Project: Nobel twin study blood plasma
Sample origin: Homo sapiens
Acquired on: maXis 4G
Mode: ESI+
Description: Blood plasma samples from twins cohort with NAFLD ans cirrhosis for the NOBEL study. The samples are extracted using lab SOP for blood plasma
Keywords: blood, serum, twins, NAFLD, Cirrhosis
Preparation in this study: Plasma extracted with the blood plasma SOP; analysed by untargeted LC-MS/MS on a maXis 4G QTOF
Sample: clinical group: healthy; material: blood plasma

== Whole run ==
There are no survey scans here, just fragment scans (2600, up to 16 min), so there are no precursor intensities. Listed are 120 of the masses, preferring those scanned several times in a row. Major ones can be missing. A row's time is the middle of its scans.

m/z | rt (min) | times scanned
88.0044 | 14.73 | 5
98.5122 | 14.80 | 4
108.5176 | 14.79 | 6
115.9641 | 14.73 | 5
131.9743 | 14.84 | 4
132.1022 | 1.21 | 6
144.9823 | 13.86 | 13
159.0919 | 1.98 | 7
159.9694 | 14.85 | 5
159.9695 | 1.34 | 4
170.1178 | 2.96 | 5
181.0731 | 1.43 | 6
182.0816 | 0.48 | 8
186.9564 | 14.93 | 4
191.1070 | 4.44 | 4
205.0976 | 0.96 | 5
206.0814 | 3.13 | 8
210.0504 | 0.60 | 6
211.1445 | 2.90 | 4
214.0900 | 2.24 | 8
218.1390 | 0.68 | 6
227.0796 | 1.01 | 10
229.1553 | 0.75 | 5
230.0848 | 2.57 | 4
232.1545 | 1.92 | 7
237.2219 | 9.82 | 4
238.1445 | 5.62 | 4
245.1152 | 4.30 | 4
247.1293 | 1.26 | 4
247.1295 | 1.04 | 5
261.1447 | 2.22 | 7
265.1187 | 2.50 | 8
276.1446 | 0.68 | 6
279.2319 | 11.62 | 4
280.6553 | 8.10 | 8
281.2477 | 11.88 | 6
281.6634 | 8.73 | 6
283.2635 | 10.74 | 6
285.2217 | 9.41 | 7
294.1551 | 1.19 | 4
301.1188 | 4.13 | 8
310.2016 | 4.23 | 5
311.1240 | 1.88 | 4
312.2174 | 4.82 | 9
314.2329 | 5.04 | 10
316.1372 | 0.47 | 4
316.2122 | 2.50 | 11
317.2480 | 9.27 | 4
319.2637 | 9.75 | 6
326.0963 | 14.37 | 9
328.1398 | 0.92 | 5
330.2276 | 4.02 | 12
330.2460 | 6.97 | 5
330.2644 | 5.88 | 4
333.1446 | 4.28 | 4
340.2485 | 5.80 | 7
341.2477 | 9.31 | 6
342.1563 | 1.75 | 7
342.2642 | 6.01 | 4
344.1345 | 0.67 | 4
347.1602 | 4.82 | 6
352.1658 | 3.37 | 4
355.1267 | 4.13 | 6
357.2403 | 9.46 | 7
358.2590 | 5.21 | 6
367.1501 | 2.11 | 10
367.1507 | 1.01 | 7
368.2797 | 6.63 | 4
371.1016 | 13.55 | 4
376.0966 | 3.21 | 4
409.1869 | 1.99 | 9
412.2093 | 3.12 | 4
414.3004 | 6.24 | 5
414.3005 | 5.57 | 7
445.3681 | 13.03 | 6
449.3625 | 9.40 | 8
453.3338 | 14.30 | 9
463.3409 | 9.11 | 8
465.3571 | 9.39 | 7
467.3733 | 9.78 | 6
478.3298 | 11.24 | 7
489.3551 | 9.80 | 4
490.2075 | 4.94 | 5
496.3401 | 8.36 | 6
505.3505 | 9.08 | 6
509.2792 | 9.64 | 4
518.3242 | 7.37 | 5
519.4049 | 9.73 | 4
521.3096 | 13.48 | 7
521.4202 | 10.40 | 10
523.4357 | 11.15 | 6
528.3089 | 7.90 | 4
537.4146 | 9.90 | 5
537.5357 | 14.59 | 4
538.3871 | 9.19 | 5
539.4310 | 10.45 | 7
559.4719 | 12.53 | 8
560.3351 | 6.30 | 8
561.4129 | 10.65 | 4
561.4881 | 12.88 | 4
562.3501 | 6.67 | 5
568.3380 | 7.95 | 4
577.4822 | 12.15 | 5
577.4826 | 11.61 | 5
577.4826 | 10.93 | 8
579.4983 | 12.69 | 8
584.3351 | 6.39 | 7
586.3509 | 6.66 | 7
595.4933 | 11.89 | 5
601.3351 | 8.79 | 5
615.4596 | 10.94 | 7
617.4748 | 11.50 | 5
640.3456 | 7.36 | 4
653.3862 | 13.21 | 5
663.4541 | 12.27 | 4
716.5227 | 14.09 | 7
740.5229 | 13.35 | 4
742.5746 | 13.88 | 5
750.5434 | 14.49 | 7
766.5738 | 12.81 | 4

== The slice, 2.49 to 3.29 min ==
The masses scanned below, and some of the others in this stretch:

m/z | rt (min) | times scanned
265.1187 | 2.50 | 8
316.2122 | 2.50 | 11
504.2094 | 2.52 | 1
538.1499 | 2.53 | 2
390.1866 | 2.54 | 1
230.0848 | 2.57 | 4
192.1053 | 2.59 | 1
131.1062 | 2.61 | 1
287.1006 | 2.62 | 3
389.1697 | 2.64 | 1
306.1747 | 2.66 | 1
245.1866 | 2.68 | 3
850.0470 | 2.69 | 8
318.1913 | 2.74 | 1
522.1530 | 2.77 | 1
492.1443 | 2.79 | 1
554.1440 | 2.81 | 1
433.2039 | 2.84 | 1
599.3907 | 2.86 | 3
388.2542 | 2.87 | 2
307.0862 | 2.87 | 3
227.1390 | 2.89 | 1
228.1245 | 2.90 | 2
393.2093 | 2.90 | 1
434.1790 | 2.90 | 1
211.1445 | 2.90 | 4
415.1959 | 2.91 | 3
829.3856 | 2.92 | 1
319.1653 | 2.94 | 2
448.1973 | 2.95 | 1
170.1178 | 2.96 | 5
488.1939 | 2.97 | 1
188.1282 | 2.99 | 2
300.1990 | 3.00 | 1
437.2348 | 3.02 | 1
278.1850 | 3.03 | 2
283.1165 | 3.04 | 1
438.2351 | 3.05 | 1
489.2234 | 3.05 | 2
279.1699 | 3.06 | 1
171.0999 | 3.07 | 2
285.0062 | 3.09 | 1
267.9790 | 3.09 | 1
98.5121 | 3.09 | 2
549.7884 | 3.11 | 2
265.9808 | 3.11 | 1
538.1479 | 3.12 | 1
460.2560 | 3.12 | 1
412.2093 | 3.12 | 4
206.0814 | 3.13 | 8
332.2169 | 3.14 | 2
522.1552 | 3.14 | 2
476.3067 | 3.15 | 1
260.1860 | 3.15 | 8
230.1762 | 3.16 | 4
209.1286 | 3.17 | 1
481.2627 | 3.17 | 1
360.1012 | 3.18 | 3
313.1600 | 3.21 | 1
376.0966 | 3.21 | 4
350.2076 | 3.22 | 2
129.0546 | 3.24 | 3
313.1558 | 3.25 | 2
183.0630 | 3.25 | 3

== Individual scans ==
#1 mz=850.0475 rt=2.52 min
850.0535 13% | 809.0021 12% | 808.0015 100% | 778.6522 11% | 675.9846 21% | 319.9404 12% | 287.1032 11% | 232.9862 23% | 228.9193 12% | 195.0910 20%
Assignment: Precursor loses C3H6 to 808.0015.

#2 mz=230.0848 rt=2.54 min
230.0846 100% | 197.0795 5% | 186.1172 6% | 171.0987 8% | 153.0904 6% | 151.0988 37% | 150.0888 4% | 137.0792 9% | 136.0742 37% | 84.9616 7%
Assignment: The ion is C10H16NO3S+. This scan alone may not settle the call.

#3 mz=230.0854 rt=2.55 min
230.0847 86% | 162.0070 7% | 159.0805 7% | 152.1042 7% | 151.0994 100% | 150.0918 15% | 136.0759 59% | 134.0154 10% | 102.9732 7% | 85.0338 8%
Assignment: Tentatively 4-methoxy-3,5-dimethyl-2-(methylsulfonylmethyl)pyridine, COc1c(C)cnc(CS(C)(=O)=O)c1C (C10H15NO3S, [M+H]+). This scan alone may not settle the call.
Possible structures for C10H15NO3S [M+H]+ (probability): 4-methoxy-3,5-dimethyl-2-(methylsulfonylmethyl)pyridine, COc1c(C)cnc(CS(C)(=O)=O)c1C, p=0.59; something else, p=0.41

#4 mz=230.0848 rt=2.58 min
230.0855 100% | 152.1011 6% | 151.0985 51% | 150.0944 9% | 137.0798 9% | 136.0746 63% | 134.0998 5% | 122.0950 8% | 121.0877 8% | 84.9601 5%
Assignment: Best ion formula, uncertain: C10H16NO3S+.

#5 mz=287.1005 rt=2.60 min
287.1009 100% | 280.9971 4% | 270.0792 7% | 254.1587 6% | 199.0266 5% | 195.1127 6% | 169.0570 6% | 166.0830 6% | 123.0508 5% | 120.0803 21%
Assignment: Best ion formula, uncertain: C13H16N2NaO4+.
Possible structures for C13H16N2O4 [M+Na]+ (probability): Phenylacetylglutamine, NC(=O)CCC(NC(=O)Cc1ccccc1)C(=O)O, p=0.22; something else, p=0.78

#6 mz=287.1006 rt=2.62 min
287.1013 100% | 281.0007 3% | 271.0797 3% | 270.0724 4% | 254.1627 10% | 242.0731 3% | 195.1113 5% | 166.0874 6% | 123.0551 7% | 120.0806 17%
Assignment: Best ion formula, uncertain: C13H16N2NaO4+. Class: Carboxylic acids and derivatives.
Possible structures for C13H16N2O4 [M+Na]+ (probability): Phenylacetylglutamine, NC(=O)CCC(NC(=O)Cc1ccccc1)C(=O)O, p=0.19; 2-[[(2S)-2-acetamido-3-phenylpropanoyl]amino]acetic acid, CC(=O)NC(Cc1ccccc1)C(=O)NCC(=O)O, p=0.03; something else, p=0.78

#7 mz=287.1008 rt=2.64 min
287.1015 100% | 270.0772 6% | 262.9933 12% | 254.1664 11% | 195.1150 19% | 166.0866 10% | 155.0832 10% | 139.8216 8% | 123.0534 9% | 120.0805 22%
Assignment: Best ion formula, uncertain: C13H16N2NaO4+. This scan alone may not settle the call.

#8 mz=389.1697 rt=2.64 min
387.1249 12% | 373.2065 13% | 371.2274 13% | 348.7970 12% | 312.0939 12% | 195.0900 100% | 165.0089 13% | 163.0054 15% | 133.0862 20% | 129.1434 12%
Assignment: Possibly a dimer of the ion at 195.0900. Fragments with one fitting formula: 133.0862 C6H13O3+.

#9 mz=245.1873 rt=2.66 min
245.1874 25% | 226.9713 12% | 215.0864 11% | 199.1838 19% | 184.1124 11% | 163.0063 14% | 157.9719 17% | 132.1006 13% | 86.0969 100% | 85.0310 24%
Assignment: The ion is C12H25N2O3+. This scan alone may not settle the call.

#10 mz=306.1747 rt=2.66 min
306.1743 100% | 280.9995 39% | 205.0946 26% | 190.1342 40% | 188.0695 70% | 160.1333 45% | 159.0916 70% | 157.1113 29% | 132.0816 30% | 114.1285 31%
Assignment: Fragments with one fitting formula: 160.1333 C8H18NO2+, 159.0916 C10H11N2+, 132.0816 C9H10N+, 114.1285 C7H16N+.

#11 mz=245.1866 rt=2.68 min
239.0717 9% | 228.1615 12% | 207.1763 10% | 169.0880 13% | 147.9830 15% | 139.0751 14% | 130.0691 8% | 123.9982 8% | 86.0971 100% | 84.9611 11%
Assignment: Best ion formula, uncertain: C12H25N2O3+. Class: Carboxylic acids and derivatives.

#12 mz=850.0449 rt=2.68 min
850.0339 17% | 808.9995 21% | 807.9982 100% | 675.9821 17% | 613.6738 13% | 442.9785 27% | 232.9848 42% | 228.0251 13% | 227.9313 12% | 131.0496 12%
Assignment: Precursor loses C3H6 to 807.9982.

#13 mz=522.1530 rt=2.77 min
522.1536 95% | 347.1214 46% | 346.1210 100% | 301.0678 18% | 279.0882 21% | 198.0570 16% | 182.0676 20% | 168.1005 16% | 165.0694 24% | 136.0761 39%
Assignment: Precursor loses C6H8O6 to 346.1210. Fragments with one fitting formula: 136.0761 C8H10NO+.

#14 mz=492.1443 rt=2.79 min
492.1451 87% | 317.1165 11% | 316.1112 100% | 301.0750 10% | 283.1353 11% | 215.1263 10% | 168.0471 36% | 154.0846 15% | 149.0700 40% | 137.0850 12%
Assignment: Precursor loses C6H8O6 to 316.1112. Best ion formula, uncertain: C22H26N3O8S+.
Possible structures for C22H25N3O8S [M+H]+ (probability): COc1ccc2nc(SCc3c(C)c(=O)c(C)cn3C3OC(C(=O)O)C(O)C(O)C3O)[nH]c2c1 (in silico), p=0.11; something else, p=0.89

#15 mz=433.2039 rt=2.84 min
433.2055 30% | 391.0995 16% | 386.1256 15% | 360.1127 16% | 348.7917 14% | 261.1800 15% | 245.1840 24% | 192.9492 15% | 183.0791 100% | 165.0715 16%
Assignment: Not annotated.

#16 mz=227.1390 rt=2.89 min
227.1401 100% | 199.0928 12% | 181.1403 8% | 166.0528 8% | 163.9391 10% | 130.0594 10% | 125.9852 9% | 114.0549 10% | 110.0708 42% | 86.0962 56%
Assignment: Fragment formulas: 114.0549 C5H8NO2+, 86.0962 C5H12N+. Best ion formula, uncertain: C11H19N2O3+.

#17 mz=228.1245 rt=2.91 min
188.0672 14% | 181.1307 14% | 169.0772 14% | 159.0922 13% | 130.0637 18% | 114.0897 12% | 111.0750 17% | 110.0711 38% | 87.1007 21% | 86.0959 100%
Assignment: Fragments with one fitting formula: 159.0922 C10H11N2+, 110.0711 C5H8N3+, 86.0959 C5H12N+. Formula candidates: C12H14N5+ 0.17.

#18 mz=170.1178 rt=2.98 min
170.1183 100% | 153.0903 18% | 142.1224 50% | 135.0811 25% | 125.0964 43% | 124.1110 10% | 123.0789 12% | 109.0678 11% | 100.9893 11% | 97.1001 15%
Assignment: The ion is C9H16NO2+.
Possible structures for C9H17NO3 [M+H-H2O]+ (probability): 8-amino-7-oxononanoic acid, CC(N)C(=O)CCCCCC(=O)O, p=0.10; 9-amino-9-oxononanoic acid, NC(=O)CCCCCCCC(=O)O, p=0.09; something else, p=0.81

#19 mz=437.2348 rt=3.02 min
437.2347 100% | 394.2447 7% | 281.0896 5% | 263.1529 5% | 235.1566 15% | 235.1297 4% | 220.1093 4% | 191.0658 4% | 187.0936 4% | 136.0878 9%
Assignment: Best ion formula, uncertain: C18H38NaO10+. Another ion of the same compound would help confirm this.

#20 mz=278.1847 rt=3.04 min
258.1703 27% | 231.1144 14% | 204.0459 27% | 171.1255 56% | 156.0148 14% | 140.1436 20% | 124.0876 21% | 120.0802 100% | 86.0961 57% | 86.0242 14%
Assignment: Fragments with one fitting formula: 140.1436 C9H18N+, 120.0802 C8H10N+, 86.0961 C5H12N+, 86.0242 C3H4NO2+.

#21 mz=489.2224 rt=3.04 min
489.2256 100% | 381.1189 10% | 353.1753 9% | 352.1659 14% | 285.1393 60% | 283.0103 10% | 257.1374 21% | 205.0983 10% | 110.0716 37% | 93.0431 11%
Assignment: Best ion formula, uncertain: C26H29N6O4+. This scan alone may not settle the call.
Possible structures for C26H28N6O4 [M+H]+ (probability): NC(Cc1cnc[nH]1)C(=O)NC(Cc1ccccc1)C(=O)NC(Cc1c[nH]c2ccccc12)C(=O)O, p=0.23; NC(Cc1ccccc1)C(=O)NC(Cc1cnc[nH]1)C(=O)NC(Cc1c[nH]c2ccccc12)C(=O)O, p=0.14; something else, p=0.63

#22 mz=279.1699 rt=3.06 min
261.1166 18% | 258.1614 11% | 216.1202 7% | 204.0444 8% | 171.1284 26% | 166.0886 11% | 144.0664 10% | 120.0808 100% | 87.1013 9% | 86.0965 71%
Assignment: C15H23N2O3+; most likely C15H22N2O3 as [M+H]+. No structure assigned. Class: Carboxylic acids and derivatives.

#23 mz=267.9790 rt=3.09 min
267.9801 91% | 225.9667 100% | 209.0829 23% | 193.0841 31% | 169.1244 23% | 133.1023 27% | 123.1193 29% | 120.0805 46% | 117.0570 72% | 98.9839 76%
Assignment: No confident match or formula.

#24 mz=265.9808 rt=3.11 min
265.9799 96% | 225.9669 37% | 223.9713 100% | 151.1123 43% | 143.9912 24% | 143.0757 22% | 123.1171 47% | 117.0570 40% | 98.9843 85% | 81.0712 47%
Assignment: Precursor loses C2H2O to 223.9713. Best ion formula, uncertain: C11H9BrNO2+. This scan alone may not settle the call. Some main peaks are unassigned, so the spectrum may be mixed.

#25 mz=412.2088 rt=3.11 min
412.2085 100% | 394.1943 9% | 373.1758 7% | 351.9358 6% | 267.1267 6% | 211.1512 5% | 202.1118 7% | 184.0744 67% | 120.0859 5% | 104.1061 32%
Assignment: Fragment formulas: 184.0744 C5H15NO4P+, 104.1061 C5H14NO+. Best ion formula, uncertain: C17H35NO8P+.

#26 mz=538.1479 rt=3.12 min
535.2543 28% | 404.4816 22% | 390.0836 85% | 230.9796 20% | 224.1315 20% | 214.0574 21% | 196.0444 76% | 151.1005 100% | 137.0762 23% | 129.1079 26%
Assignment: Best ion formula, uncertain: C23H28N3O10S+. This scan alone may not settle the call.

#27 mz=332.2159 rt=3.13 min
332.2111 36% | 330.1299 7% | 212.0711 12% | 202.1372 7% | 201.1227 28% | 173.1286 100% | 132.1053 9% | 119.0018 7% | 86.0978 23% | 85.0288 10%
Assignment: Fragments with one fitting formula: 85.0288 C4H5O2+.

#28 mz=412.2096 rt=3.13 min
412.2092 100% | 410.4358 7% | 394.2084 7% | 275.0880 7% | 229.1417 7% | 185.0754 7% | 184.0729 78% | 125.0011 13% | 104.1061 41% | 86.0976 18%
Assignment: Best ion formula, uncertain: C17H35NO8P+. Class: Glycerophospholipids.
Possible structures for C17H34NO8P [M+H]+ (probability): CCCCCC(=O)OCC(COP(=O)([O-])OCC[N+](C)(C)C)OC(=O)CC, p=0.05; CCCCCCC(=O)OCC(COP(=O)([O-])OCC[N+](C)(C)C)OC(C)=O (in silico), p=0.05; something else, p=0.90

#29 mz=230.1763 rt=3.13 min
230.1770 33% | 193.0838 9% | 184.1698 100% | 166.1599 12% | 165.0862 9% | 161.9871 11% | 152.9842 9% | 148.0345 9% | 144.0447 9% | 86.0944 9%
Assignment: Precursor loses CH2O2 to 184.1698, CH2O2 + H2O to 166.1599. C12H24NO3+; most likely C12H23NO3 as [M+H]+. No structure assigned. Class: Carboxylic acids and derivatives. This scan alone may not settle the call.

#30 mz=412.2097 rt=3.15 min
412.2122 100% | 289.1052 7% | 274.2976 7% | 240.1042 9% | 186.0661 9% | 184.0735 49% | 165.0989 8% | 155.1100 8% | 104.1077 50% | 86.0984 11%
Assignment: Assigned ions: 289.1052 C9H22O8P+, 184.0735 C5H15NO4P+, 104.1077 C5H14NO+. C17H35NO8P+; most likely C17H34NO8P as [M+H]+. No structure assigned. Class: Glycerophospholipids.
Possible structures for C17H34NO8P [M+H]+ (probability): CCCCCC(=O)OC(COC(=O)CC)COP(=O)([O-])OCC[N+](C)(C)C, p=0.08; CCCCCC(=O)OCC(COP(=O)([O-])OCC[N+](C)(C)C)OC(=O)CC, p=0.07; CCCCCCC(=O)OCC(COP(=O)([O-])OCC[N+](C)(C)C)OC(C)=O (in silico), p=0.06; something else, p=0.79

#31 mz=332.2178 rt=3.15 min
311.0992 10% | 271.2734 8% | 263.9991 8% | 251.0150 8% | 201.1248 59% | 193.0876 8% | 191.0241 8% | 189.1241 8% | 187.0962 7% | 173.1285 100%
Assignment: Best ion formula, uncertain: C15H30N3O5+.
Possible structures for C15H29N3O5 [M+H]+ (probability): Thr-Val-Leu, CC(C)CC(NC(=O)C(NC(=O)C(N)C(C)O)C(C)C)C(=O)O, p=0.21; Ser-Leu-Leu, CC(C)CC(NC(=O)C(CC(C)C)NC(=O)C(N)CO)C(=O)O, p=0.07; Ser-Ile-Ile, CCC(C)C(NC(=O)C(NC(=O)C(N)CO)C(C)CC)C(=O)O, p=0.07; Ser-Ile-Leu, CCC(C)C(NC(=O)C(N)CO)C(=O)NC(CC(C)C)C(=O)O, p=0.05; Ser-Leu-Ile, CCC(C)C(NC(=O)C(CC(C)C)NC(=O)C(N)CO)C(=O)O, p=0.04; something else, p=0.56

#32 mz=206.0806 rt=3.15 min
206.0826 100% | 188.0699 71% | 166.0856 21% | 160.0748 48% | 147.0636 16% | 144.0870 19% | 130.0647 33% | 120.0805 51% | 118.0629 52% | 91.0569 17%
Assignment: Precursor loses H2O to 188.0699, CH2O2 to 160.0748, C3H2O3 to 120.0805. Assigned product ions: 188.0699 C11H10NO2+, 130.0647 C9H8N+, 120.0805 C8H10N+. Best ion formula, uncertain: C11H12NO3+.

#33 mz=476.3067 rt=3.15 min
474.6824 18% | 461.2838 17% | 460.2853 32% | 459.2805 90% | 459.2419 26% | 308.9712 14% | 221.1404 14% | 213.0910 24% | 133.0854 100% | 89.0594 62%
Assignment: Precursor loses NH3 to 459.2805. Fragments with one fitting formula: 89.0594 C4H9O2+.

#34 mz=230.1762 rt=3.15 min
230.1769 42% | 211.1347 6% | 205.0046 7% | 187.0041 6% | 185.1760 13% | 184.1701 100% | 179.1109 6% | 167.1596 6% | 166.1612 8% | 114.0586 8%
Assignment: Precursor loses CH2O2 to 184.1701. C12H24NO3+; most likely C12H23NO3 as [M+H]+. No structure assigned. Class: Carboxylic acids and derivatives. This scan alone may not settle the call.

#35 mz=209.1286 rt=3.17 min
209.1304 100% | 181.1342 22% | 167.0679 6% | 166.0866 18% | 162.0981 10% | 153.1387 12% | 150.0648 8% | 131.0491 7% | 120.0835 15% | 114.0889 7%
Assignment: Precursor loses CO to 181.1342. Fragments with one fitting formula: 153.1387 C9H17N2+.

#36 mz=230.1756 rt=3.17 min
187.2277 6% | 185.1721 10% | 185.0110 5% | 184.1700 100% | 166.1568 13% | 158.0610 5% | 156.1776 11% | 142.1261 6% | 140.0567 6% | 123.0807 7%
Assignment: Precursor loses CH2O2 to 184.1700. C12H24NO3+; most likely C12H23NO3 as [M+H]+. No structure assigned. Class: Carboxylic acids and derivatives.

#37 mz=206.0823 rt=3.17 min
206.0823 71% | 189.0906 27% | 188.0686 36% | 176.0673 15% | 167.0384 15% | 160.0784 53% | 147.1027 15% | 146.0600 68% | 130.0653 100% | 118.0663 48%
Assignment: Precursor loses C2H4O2 to 146.0600. The ion is C11H12NO3+. This scan alone may not settle the call.

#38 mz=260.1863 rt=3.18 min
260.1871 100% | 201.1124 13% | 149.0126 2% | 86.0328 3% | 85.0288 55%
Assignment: The ion is C13H26NO4+.

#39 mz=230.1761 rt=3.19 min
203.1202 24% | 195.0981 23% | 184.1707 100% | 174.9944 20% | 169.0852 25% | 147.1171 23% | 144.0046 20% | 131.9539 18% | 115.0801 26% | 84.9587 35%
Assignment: Precursor loses CH2O2 to 184.1707. The ion is C12H24NO3+. This scan alone may not settle the call. Some main peaks are unassigned, so the spectrum may be mixed.

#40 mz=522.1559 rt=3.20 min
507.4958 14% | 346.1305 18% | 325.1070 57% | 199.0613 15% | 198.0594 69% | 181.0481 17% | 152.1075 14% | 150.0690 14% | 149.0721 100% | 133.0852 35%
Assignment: Fragments with one fitting formula: 152.1075 C9H14NO+.

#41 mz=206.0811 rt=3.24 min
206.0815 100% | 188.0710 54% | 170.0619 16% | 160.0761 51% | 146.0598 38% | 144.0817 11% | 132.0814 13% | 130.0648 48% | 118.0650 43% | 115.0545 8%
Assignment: Putatively Indolelactic acid (C11H11NO3, [M+H]+): O=C(O)C(O)Cc1c[nH]c2ccccc12. Compound class: Indoles and derivatives.

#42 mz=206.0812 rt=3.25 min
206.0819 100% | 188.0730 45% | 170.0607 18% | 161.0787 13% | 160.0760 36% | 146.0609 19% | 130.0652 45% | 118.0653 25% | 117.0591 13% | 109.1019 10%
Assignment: Precursor loses 2 H2O to 170.0607, CH2O2 to 160.0760, C2H4O2 to 146.0609. The ion is C11H12NO3+. Class: Indoles and derivatives. This scan alone may not settle the call.

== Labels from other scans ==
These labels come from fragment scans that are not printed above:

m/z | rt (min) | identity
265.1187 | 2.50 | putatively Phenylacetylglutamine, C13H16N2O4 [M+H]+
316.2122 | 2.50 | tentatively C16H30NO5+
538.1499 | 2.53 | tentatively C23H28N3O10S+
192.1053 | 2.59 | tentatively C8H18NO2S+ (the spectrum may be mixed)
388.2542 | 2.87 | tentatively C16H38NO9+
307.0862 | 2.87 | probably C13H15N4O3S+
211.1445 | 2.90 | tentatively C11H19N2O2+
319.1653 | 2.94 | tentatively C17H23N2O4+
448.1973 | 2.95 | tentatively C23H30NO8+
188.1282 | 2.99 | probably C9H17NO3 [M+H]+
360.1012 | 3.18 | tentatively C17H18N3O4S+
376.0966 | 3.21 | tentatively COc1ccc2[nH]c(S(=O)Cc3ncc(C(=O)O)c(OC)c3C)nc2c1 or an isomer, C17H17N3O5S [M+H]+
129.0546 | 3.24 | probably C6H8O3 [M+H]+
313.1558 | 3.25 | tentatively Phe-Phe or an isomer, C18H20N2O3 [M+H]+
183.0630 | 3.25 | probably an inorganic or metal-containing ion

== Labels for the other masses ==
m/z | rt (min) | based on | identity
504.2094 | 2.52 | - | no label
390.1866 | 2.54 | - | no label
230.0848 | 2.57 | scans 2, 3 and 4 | tentatively 4-methoxy-3,5-dimethyl-2-(methylsulfonylmethyl)pyridine, C10H15NO3S [M+H]+
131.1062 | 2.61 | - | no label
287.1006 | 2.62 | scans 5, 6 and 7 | tentatively C13H16N2NaO4+
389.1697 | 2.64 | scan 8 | no label
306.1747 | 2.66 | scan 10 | no label
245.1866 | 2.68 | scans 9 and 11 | probably C12H25N2O3+
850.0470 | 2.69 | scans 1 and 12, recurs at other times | no label (perhaps background, or a peak's tail)
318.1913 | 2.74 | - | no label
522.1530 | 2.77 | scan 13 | no label
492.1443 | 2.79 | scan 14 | tentatively C22H26N3O8S+
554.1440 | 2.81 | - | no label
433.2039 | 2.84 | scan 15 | no label
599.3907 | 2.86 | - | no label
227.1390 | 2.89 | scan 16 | tentatively C11H19N2O3+
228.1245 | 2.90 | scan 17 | no label
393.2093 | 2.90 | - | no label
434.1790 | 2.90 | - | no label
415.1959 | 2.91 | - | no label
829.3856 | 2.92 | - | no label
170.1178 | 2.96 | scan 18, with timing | probably [M+H-H2O]+ of the molecule that gives 188.1282 (C9H17NO3)
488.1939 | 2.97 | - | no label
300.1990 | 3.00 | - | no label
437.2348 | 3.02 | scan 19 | tentatively C18H38NaO10+
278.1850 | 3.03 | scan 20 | no label
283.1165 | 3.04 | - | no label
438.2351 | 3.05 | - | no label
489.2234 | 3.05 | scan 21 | tentatively C26H29N6O4+
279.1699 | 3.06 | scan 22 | probably C15H22N2O3 [M+H]+
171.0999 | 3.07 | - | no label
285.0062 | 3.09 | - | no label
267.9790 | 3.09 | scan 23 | no label
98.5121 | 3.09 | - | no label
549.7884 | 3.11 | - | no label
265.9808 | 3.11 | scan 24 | tentatively C11H9BrNO2+ (the spectrum may be mixed)
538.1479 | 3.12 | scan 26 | tentatively C23H28N3O10S+
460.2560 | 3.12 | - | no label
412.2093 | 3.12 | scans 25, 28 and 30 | probably C17H34NO8P [M+H]+
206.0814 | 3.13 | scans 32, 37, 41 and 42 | putatively Indolelactic acid, C11H11NO3 [M+H]+
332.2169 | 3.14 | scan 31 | tentatively C15H30N3O5+
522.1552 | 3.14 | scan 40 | no label
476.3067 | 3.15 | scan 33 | no label
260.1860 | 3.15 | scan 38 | C13H26NO4+
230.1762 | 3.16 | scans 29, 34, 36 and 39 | probably C12H23NO3 [M+H]+
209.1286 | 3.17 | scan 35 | no label
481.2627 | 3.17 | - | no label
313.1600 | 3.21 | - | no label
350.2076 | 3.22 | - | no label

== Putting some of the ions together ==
- At 2.99 min, 2 masses probably come from one molecule, C9H17NO3: 188.1282 [M+H]+ and 170.1178 [M+H-H2O]+.